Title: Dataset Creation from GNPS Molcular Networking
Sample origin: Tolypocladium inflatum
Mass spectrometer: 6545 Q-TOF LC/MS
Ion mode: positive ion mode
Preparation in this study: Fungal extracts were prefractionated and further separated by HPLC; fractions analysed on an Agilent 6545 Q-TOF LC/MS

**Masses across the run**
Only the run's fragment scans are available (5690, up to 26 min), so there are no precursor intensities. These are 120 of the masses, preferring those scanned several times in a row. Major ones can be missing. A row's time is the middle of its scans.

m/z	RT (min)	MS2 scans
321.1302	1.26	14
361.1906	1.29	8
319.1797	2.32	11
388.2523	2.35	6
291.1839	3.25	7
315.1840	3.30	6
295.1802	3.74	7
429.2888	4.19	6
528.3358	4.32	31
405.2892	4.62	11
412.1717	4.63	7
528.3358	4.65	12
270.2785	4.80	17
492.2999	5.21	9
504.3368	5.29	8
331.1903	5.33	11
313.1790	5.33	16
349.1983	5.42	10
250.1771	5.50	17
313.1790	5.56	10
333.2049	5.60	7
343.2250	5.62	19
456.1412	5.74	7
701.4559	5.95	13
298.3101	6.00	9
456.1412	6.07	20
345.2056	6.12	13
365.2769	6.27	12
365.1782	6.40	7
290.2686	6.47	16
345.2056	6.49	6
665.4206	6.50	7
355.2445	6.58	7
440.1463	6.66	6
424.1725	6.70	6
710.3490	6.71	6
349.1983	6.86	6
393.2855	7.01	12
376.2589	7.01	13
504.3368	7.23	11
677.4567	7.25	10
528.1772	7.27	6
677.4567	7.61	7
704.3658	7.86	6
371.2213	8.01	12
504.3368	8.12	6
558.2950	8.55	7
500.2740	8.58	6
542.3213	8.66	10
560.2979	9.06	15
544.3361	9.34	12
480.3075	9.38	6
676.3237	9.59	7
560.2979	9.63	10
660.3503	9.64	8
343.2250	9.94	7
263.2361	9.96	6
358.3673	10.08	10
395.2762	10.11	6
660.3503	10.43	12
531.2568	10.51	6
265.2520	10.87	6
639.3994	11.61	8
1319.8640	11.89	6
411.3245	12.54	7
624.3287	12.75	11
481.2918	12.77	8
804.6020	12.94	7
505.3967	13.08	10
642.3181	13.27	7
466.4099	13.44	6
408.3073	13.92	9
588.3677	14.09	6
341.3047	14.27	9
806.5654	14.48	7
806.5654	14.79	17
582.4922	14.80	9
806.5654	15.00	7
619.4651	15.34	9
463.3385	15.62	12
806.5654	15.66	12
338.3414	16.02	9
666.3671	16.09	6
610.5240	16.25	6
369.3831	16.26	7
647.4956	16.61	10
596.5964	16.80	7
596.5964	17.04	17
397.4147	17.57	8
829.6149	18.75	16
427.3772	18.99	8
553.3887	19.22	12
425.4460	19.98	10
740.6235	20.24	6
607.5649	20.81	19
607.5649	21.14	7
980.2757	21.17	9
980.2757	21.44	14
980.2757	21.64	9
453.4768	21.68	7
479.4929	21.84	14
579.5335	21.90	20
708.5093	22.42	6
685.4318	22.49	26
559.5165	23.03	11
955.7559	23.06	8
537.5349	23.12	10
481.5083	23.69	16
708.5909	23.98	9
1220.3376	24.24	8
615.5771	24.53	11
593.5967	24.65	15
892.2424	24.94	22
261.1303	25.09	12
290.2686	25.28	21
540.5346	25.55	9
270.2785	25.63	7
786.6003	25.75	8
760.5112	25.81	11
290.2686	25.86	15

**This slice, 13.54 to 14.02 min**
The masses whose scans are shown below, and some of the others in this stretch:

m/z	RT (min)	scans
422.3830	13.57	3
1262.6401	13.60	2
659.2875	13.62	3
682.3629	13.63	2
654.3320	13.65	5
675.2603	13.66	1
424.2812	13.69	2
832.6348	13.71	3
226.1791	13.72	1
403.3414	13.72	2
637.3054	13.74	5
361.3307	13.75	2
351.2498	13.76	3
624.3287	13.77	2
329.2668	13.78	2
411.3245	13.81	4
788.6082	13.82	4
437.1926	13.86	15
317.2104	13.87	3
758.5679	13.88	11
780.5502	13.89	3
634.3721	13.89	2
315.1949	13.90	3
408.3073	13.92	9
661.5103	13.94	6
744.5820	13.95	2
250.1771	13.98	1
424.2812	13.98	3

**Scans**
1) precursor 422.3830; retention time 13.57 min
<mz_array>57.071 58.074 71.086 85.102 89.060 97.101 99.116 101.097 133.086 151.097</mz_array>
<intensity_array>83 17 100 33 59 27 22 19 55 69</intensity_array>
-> Tentative composition C23H52NO5+.
Annotated peaks:
  57.071 C4H9+
  71.086 C5H11+
  85.102 C6H13+
  97.101 C7H13+
  99.116 C7H15+
  101.097 C6H13O+
  151.097 C6H15O4+
Ranked candidates for C23H48O5 [M+NH4]+:
  2-[2-[2-(2-pentadecoxyethoxy)ethoxy]ethoxy]ethanol, CCCCCCCCCCCCCCCOCCOCCOCCOCCO, p=0.38
  2-[2-[2-(4-tridecoxybutan-2-yloxy)ethoxy]ethoxy]ethanol, CCCCCCCCCCCCCOCCC(C)OCCOCCOCCO, p=0.04
  2-[2-[2-(4-tridecoxybutoxy)ethoxy]ethoxy]ethanol, CCCCCCCCCCCCCOCCCCOCCOCCOCCO, p=0.04
  not listed, p=0.54

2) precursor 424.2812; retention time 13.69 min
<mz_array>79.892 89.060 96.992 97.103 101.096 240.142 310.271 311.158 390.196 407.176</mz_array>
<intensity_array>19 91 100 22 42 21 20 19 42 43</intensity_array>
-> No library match. No formula scored well. By mass alone: 89.060 C4H9O2+. Commonly read as 89.060 (polyethylene glycol unit), though other structures fit.

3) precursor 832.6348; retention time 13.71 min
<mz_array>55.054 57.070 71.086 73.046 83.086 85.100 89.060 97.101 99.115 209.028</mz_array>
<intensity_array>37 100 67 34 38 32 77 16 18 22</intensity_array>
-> Tentative composition C42H90NO14+. This scan alone may not settle the call.
Annotated peaks:
  55.054 C4H7+
  57.070 C4H9+
  71.086 C5H11+
  83.086 C6H11+
  89.060 C4H9O2+
  97.101 C7H13+
Ranked candidates for C42H86O14 [M+NH4]+:
  CCCCCCCCCCCCCCCCOCCOCCOCCOCCOCCOCCOCCOCCOCCOCCOCCOCCOCCO, p=0.26
  not listed, p=0.74

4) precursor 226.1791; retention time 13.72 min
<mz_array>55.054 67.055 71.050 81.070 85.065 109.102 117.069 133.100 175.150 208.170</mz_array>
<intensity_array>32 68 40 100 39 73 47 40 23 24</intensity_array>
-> Tentative composition C13H24NO2+.
Annotated peaks:
  55.054 C4H7+
  67.055 C5H7+
  71.050 C4H7O+
  81.070 C6H9+
  85.065 C5H9O+
  109.102 C8H13+
  208.170 C13H22NO+ (H2O lost)

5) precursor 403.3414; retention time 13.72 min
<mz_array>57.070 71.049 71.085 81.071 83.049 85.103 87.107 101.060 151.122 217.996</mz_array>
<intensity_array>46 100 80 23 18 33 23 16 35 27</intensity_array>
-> Tentative composition C23H47O5+.
Annotated peaks:
  57.070 C4H9+
  71.049 C4H7O+
  71.085 C5H11+
  81.071 C6H9+
  83.049 C5H7O+
  101.060 C5H9O2+

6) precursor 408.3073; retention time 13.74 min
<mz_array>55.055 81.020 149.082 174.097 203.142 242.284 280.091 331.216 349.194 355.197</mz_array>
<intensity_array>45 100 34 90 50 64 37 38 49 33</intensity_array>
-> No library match. No formula scored well. By mass alone: 55.055 C4H7+.

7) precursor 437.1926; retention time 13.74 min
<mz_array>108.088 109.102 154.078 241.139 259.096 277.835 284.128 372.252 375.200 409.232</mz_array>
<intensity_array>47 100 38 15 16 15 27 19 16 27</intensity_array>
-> Tentative composition C24H30NaO6+. Another ion of the same compound would help confirm this.

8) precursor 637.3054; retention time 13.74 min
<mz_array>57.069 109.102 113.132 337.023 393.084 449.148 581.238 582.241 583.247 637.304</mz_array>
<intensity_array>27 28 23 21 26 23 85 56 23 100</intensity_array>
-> Tentative composition C37H43FN2NaO5+. This scan alone may not settle the call.

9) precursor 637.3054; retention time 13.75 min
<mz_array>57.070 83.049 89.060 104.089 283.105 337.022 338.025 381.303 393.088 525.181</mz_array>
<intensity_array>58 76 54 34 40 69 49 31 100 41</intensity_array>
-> [M+Na]+ of C37H43FN2O5; best candidate, uncertain: CC(C)c1c(C(=O)Nc2ccccc2)c(-c2ccccc2)c(-c2ccc(F)cc2)n1CCC(O)CC(O)CC(=O)OC(C)(C)C. This scan alone may not settle the call.
Annotated peaks:
  57.070 C4H9+
  83.049 C5H7O+
  283.105 C14H16N2NaO3+
  525.181 C29H27FN2NaO5+
Ranked candidates for C37H43FN2O5 [M+Na]+:
  CC(C)c1c(C(=O)Nc2ccccc2)c(-c2ccccc2)c(-c2ccc(F)cc2)n1CCC(O)CC(O)CC(=O)OC(C)(C)C, p=0.64
  not listed, p=0.36

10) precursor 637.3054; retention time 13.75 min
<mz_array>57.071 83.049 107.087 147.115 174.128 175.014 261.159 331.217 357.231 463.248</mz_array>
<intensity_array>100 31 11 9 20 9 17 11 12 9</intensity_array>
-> [M+Na]+ of C37H43FN2O5; best candidate, uncertain: CC(C)c1c(C(=O)Nc2ccccc2)c(-c2ccccc2)c(-c2ccc(F)cc2)n1CCC(O)CC(O)CC(=O)OC(C)(C)C. This scan alone may not settle the call.
Annotated peaks:
  57.071 C4H9+
  83.049 C5H7O+
  107.087 C5H12FO+
Ranked candidates for C37H43FN2O5 [M+Na]+:
  CC(C)c1c(C(=O)Nc2ccccc2)c(-c2ccccc2)c(-c2ccc(F)cc2)n1CCC(O)CC(O)CC(=O)OC(C)(C)C, p=0.64
  not listed, p=0.36

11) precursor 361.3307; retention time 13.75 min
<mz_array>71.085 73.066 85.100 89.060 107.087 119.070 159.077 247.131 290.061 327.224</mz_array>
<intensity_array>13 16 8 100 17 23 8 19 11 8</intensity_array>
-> Tentative composition C21H45O4+.
Annotated peaks:
  71.085 C5H11+
  119.070 C5H11O3+
Ranked candidates for C21H44O4 [M+H]+:
  2-[2-(2-pentadecoxyethoxy)ethoxy]ethanol, CCCCCCCCCCCCCCCOCCOCCOCCO, p=0.30
  not listed, p=0.70

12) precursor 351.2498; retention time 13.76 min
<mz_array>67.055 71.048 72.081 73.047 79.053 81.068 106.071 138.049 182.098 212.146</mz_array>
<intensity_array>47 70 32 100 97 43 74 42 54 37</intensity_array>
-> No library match. No formula scored well. By mass alone: 72.081 C4H10N+, 67.055 C5H7+.

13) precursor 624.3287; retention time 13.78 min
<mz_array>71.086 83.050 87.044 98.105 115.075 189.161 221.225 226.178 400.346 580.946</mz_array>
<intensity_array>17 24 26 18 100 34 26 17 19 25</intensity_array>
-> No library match. No formula scored well. By mass alone: 87.044 C4H7O2+, 71.086 C5H11+.

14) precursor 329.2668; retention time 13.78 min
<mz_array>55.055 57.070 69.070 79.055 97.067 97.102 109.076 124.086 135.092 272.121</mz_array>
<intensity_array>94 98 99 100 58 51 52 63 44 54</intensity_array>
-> Tentative composition C19H37O4+.
Annotated peaks:
  55.055 C4H7+
  57.070 C4H9+
  69.070 C5H9+
  79.055 C6H7+
  97.102 C7H13+

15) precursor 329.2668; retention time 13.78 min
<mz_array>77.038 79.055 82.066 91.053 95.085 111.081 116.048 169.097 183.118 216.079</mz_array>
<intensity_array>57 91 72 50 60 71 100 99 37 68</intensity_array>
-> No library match. No formula scored well. By mass alone: 111.081 C7H11O+, 79.055 C6H7+, 77.038 C6H5+.

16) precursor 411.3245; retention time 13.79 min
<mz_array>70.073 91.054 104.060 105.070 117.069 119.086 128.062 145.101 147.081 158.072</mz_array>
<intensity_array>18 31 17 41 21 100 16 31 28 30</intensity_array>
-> Tentative composition C28H43O2+.
Annotated peaks:
  91.054 C7H7+
  105.070 C8H9+
  117.069 C9H9+
  119.086 C9H11+
  128.062 C10H8+•
  145.101 C11H13+
  147.081 C10H11O+
  158.072 C11H10O+•

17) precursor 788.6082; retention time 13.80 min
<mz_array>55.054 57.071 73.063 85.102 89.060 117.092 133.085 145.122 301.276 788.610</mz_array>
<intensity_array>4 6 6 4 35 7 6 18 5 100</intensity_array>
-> Tentatively CCCCCCCCCCCCCCCCOCCOCCOCCOCCOCCOCCOCCOCCOCCOCCOCCOCCO or a related isomer (C40H82O13, [M+NH4]+).
Annotated peaks:
  55.054 C4H7+
  57.071 C4H9+
  85.102 C6H13+
  89.060 C4H9O2+
  117.092 C6H13O2+
  145.122 C8H17O2+
  301.276 C21H35N+•
  788.610 C40H86NO13+ (precursor)
Ranked candidates for C40H82O13 [M+NH4]+:
  CCCCCCCCCCCCCCCCOCCOCCOCCOCCOCCOCCOCCOCCOCCOCCOCCOCCO, p=0.38
  CCCCCCCCCCCCOCCOCCOCCOCCOCCOCCOCCOCCOCCOCCOCCOCCOCCCC, p=0.14
  not listed, p=0.48

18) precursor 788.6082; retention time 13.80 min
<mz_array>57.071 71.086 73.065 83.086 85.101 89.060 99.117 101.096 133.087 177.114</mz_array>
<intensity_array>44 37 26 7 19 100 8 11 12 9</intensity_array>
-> Tentatively CCCCCCCCCCCCCCCCOCCOCCOCCOCCOCCOCCOCCOCCOCCOCCOCCOCCO or a related isomer (C40H82O13, [M+NH4]+).
Annotated peaks:
  57.071 C4H9+
  71.086 C5H11+
  73.065 C4H9O+
  83.086 C6H11+
  85.101 C6H13+
  89.060 C4H9O2+
  99.117 C7H15+
  101.096 C6H13O+

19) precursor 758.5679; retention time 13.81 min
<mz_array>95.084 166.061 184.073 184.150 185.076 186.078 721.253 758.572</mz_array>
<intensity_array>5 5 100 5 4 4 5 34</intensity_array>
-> Fragments are those of a phosphatidylcholine. Mass fits PC 34:2, C42H80NO8P, as [M+H]+. Only the total of carbons and double bonds is known.
Annotated peaks:
  184.073 C5H15NO4P+
  758.572 C42H81NO8P+ (precursor)

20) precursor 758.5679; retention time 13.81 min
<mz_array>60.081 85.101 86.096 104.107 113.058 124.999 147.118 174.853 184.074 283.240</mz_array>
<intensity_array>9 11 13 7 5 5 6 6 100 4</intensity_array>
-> PC 34:2, C42H80NO8P, [M+H]+; phosphatidylcholine by its class-specific fragments.
Annotated peaks:
  60.081 C3H10N+
  85.101 C6H13+
  86.096 C5H12N+
  104.107 C5H14NO+
  124.999 C2H6O4P+
  147.118 C11H15+
  184.074 C5H15NO4P+

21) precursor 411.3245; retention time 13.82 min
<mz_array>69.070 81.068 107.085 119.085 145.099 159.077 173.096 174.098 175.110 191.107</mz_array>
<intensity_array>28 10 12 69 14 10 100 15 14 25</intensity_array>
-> Likely formula C28H42O2 ([M+H]+, ion C28H43O2+). This scan alone may not settle the call.
Annotated peaks:
  69.070 C5H9+
  119.085 C9H11+
  173.096 C12H13O+
  191.107 C12H15O2+
Ranked candidates for C28H42O2 [M+H]+:
  2,6-ditert-butyl-4-(3,5-ditert-butyl-4-hydroxyphenyl)phenol, CC(C)(C)c1cc(-c2cc(C(C)(C)C)c(O)c(C(C)(C)C)c2)cc(C(C)(C)C)c1O, p=0.26
  2,4-ditert-butyl-6-(3,5-ditert-butyl-2-hydroxyphenyl)phenol, CC(C)(C)c1cc(-c2cc(C(C)(C)C)cc(C(C)(C)C)c2O)c(O)c(C(C)(C)C)c1, p=0.03
  not listed, p=0.71

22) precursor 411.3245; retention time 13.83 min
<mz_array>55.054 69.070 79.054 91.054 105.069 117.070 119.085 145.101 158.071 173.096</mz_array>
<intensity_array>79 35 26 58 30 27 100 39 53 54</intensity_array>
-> Likely formula C28H42O2 ([M+H]+, ion C28H43O2+).
Annotated peaks:
  55.054 C4H7+
  69.070 C5H9+
  79.054 C6H7+
  91.054 C7H7+
  117.070 C9H9+
  119.085 C9H11+
  145.101 C11H13+
  173.096 C12H13O+
Ranked candidates for C28H42O2 [M+H]+:
  CC(C)C(C)C=CC(C)C1CCC2C3=C(CCC21C)C1(C)CCC(O)CC1=CC3=O, p=0.27
  not listed, p=0.73

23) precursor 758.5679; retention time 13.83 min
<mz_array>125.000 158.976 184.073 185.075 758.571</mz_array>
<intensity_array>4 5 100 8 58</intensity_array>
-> phosphatidylcholine; PC 34:2; C42H80NO8P; [M+H]+.
Annotated peaks:
  125.000 C2H6O4P+
  184.073 C5H15NO4P+
  758.571 C42H81NO8P+ (precursor)

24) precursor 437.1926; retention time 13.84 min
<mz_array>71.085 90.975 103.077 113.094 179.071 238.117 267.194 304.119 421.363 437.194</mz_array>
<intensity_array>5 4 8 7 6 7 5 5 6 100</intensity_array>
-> Tentative composition C24H30NaO6+. This scan alone may not settle the call.

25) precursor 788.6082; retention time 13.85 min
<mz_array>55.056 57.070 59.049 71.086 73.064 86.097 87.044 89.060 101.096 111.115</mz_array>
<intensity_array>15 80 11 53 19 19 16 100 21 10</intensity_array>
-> Likely formula C40H82O13 ([M+NH4]+, ion C40H86NO13+).
Annotated peaks:
  57.070 C4H9+
  59.049 C3H7O+
  71.086 C5H11+
  73.064 C4H9O+
  87.044 C4H7O2+
  89.060 C4H9O2+
  101.096 C6H13O+
Ranked candidates for C40H82O13 [M+NH4]+:
  CCCCCCCCCCCCCCCCOCCOCCOCCOCCOCCOCCOCCOCCOCCOCCOCCOCCO, p=0.38
  CCCCCCCCCCCCOCCOCCOCCOCCOCCOCCOCCOCCOCCOCCOCCOCCOCCCC, p=0.08
  not listed, p=0.54

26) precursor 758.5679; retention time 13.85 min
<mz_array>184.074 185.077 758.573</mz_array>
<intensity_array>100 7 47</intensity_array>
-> Fragments are those of a phosphatidylcholine. Mass fits PC 34:2, C42H80NO8P, as [M+H]+.
Annotated peaks:
  184.074 C5H15NO4P+
  758.573 C42H81NO8P+ (precursor)

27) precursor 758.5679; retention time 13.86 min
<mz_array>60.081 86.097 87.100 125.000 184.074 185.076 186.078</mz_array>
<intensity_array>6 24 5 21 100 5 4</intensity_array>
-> Level 3: PC 34:2 | C42H80NO8P | [M+H]+.
Annotated peaks:
  60.081 C3H10N+
  86.097 C5H12N+
  125.000 C2H6O4P+
  184.074 C5H15NO4P+

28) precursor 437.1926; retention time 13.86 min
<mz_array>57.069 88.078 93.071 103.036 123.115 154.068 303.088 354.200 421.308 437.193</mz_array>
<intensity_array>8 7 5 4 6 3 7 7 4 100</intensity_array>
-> Tentative composition C24H30NaO6+. This scan alone may not settle the call.

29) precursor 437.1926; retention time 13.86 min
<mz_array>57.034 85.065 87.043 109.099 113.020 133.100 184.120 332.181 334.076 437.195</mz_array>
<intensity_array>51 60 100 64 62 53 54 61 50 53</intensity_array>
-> Tentative composition C24H30NaO6+. This scan alone may not settle the call.
Annotated peaks:
  57.034 C3H5O+
  85.065 C5H9O+
  113.020 C3H6NaO3+
  437.195 C24H30NaO6+ (precursor)

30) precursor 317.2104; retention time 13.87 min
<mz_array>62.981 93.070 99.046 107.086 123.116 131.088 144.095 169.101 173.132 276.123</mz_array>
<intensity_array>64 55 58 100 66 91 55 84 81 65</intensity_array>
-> Composition C20H29O3+; not identified further.

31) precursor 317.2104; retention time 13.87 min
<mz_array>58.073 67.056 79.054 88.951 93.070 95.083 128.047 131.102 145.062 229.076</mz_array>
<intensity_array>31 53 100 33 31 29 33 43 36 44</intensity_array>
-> Composition C20H29O3+; not identified further. Some main peaks are unassigned, so the spectrum may be mixed.

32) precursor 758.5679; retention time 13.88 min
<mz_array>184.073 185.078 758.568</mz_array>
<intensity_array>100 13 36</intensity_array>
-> PC 34:2, C42H80NO8P, [M+H]+; phosphatidylcholine by its class-specific fragments.
Annotated peaks:
  184.073 C5H15NO4P+
  758.568 C42H81NO8P+ (precursor)

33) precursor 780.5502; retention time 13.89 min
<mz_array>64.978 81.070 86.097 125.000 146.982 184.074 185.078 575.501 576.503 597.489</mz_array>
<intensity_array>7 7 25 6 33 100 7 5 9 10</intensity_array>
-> Composition C42H80NNaO8P+; not identified further. Class: Glycerophospholipids. Another ion of the same compound would help confirm this.
Annotated peaks:
  81.070 C6H9+
  86.097 C5H12N+
  146.982 C2H5NaO4P+
  575.501 C35H68NaO4+

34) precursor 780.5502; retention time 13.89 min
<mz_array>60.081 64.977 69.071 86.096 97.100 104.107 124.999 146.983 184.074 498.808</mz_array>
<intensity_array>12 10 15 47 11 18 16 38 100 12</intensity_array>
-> Likely formula C44H78NO8P ([M+H]+, ion C44H79NO8P+). This scan alone may not settle the call.
Annotated peaks:
  60.081 C3H10N+
  69.071 C5H9+
  86.096 C5H12N+
  104.107 C5H14NO+
  124.999 C2H6O4P+
  184.074 C5H15NO4P+

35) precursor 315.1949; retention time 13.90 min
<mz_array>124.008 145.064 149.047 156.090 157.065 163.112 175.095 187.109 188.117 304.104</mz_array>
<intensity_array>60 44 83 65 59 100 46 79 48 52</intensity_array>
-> Likely formula C20H26O3 ([M+H]+, ion C20H27O3+). Some main peaks are unassigned, so the spectrum may be mixed.

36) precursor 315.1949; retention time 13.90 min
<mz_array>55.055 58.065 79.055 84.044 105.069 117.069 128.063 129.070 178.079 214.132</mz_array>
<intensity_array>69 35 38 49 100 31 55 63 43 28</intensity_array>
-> Likely formula C20H26O3 ([M+H]+, ion C20H27O3+).
Annotated peaks:
  55.055 C4H7+
  79.055 C6H7+
  105.069 C8H9+
  128.063 C10H8+•
  129.070 C10H9+

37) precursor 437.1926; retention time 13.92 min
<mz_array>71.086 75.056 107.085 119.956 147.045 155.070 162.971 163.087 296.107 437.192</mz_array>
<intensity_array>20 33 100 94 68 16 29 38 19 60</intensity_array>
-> [M+Na]+ of C24H30O6; best candidate, uncertain: Eplerenone, COC(=O)C1CC2=CC(=O)CCC2(C)C23OC2CC2(C)C(CCC24CCC(=O)O4)C13. This scan alone may not settle the call.
Annotated peaks:
  71.086 C5H11+
  107.085 C8H11+
  147.045 C9H7O2+
  155.070 C8H11O3+
  437.192 C24H30NaO6+ (precursor)
Ranked candidates for C24H30O6 [M+Na]+:
  Eplerenone, COC(=O)C1CC2=CC(=O)CCC2(C)C23OC2CC2(C)C(CCC24CCC(=O)O4)C13, p=0.57
  not listed, p=0.43

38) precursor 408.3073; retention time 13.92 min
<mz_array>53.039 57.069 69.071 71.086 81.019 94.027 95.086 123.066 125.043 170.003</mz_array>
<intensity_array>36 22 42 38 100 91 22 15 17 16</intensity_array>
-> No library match. No formula scored well. By mass alone: 95.086 C7H11+, 71.086 C5H11+, 57.069 C4H9+, 53.039 C4H5+.

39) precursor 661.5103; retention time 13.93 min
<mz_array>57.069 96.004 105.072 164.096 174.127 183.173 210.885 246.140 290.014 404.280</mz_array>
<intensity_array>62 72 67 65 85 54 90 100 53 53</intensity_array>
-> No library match. No formula scored well.

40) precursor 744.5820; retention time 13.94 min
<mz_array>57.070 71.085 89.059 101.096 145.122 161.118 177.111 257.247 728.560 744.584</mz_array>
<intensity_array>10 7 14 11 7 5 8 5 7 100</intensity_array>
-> Likely formula C38H78O12 ([M+NH4]+, ion C38H82NO12+).
Annotated peaks:
  57.070 C4H9+
  71.085 C5H11+
  89.059 C4H9O2+
  101.096 C6H13O+
  145.122 C8H17O2+
  161.118 C8H17O3+
  744.584 C38H82NO12+ (precursor)
Ranked candidates for C38H78O12 [M+NH4]+:
  CCCCCCCCCCCCCCCCOCCOCCOCCOCCOCCOCCOCCOCCOCCOCCOCCO, p=0.38
  CCCCCCCCCCCCOCCOCCOCCOCCOCCOCCOCCOCCOCCOCCOCCOCCCC, p=0.15
  CCCCCCCCOCCOCCOCCOCCOCCOCCOCCOCCOCCOCCOCCOCCCCCCCC, p=0.04
  not listed, p=0.43

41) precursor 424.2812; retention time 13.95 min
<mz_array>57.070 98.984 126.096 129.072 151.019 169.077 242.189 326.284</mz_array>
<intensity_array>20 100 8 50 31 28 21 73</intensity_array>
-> Tentative composition C20H43NO6P+.

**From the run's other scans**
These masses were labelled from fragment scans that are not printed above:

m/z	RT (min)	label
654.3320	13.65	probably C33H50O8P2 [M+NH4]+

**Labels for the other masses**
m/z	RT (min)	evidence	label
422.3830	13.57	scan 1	tentatively C23H52NO5+
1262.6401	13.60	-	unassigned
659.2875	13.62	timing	probably [M+Na]+ of the molecule that gives 654.3320 (C33H50O8P2)
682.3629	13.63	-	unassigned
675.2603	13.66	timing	probably [M+K]+ of the molecule that gives 654.3320 (C33H50O8P2)
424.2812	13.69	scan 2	unassigned
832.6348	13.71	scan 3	tentatively C42H90NO14+, in a PEG-type series, so probably a contaminant
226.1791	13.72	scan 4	tentatively C13H24NO2+
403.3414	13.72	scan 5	tentatively C23H47O5+
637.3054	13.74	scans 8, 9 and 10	tentatively CC(C)c1c(C(=O)Nc2ccccc2)c(-c2ccccc2)c(-c2ccc(F)cc2)n1CCC(O)CC(O)CC(=O)OC(C)(C)C, C37H43FN2O5 [M+Na]+
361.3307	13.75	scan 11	tentatively C21H45O4+
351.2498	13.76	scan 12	unassigned
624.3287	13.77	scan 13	unassigned
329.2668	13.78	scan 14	tentatively C19H37O4+
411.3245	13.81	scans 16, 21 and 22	probably C28H42O2 [M+H]+
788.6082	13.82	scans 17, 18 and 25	tentatively CCCCCCCCCCCCCCCCOCCOCCOCCOCCOCCOCCOCCOCCOCCOCCOCCOCCO or an isomer, C40H82O13 [M+NH4]+, usually a lab contaminant
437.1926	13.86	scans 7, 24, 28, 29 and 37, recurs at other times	tentatively Eplerenone, C24H30O6 [M+Na]+ (perhaps background, or a peak's tail)
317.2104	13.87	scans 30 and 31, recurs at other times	probably C20H29O3+ (perhaps background, or a peak's tail)
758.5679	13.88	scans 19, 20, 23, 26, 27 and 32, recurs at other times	PC 34:2, C42H80NO8P [M+H]+ (perhaps background, or a peak's tail)
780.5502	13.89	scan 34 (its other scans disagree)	probably C44H78NO8P [M+H]+
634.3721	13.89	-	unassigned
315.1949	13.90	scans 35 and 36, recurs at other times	probably C20H26O3 [M+H]+ (the spectrum may be mixed) (perhaps background, or a peak's tail)
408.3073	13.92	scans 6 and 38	unassigned
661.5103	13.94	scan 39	unassigned
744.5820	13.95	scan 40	probably C38H78O12 [M+NH4]+, in a PEG-type series, so probably a contaminant
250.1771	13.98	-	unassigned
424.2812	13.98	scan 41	tentatively C20H43NO6P+

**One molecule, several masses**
- At 13.65 min, 3 masses probably come from one molecule, C33H50O8P2: 654.3320 [M+NH4]+, 659.2875 [M+Na]+ and 675.2603 [M+K]+.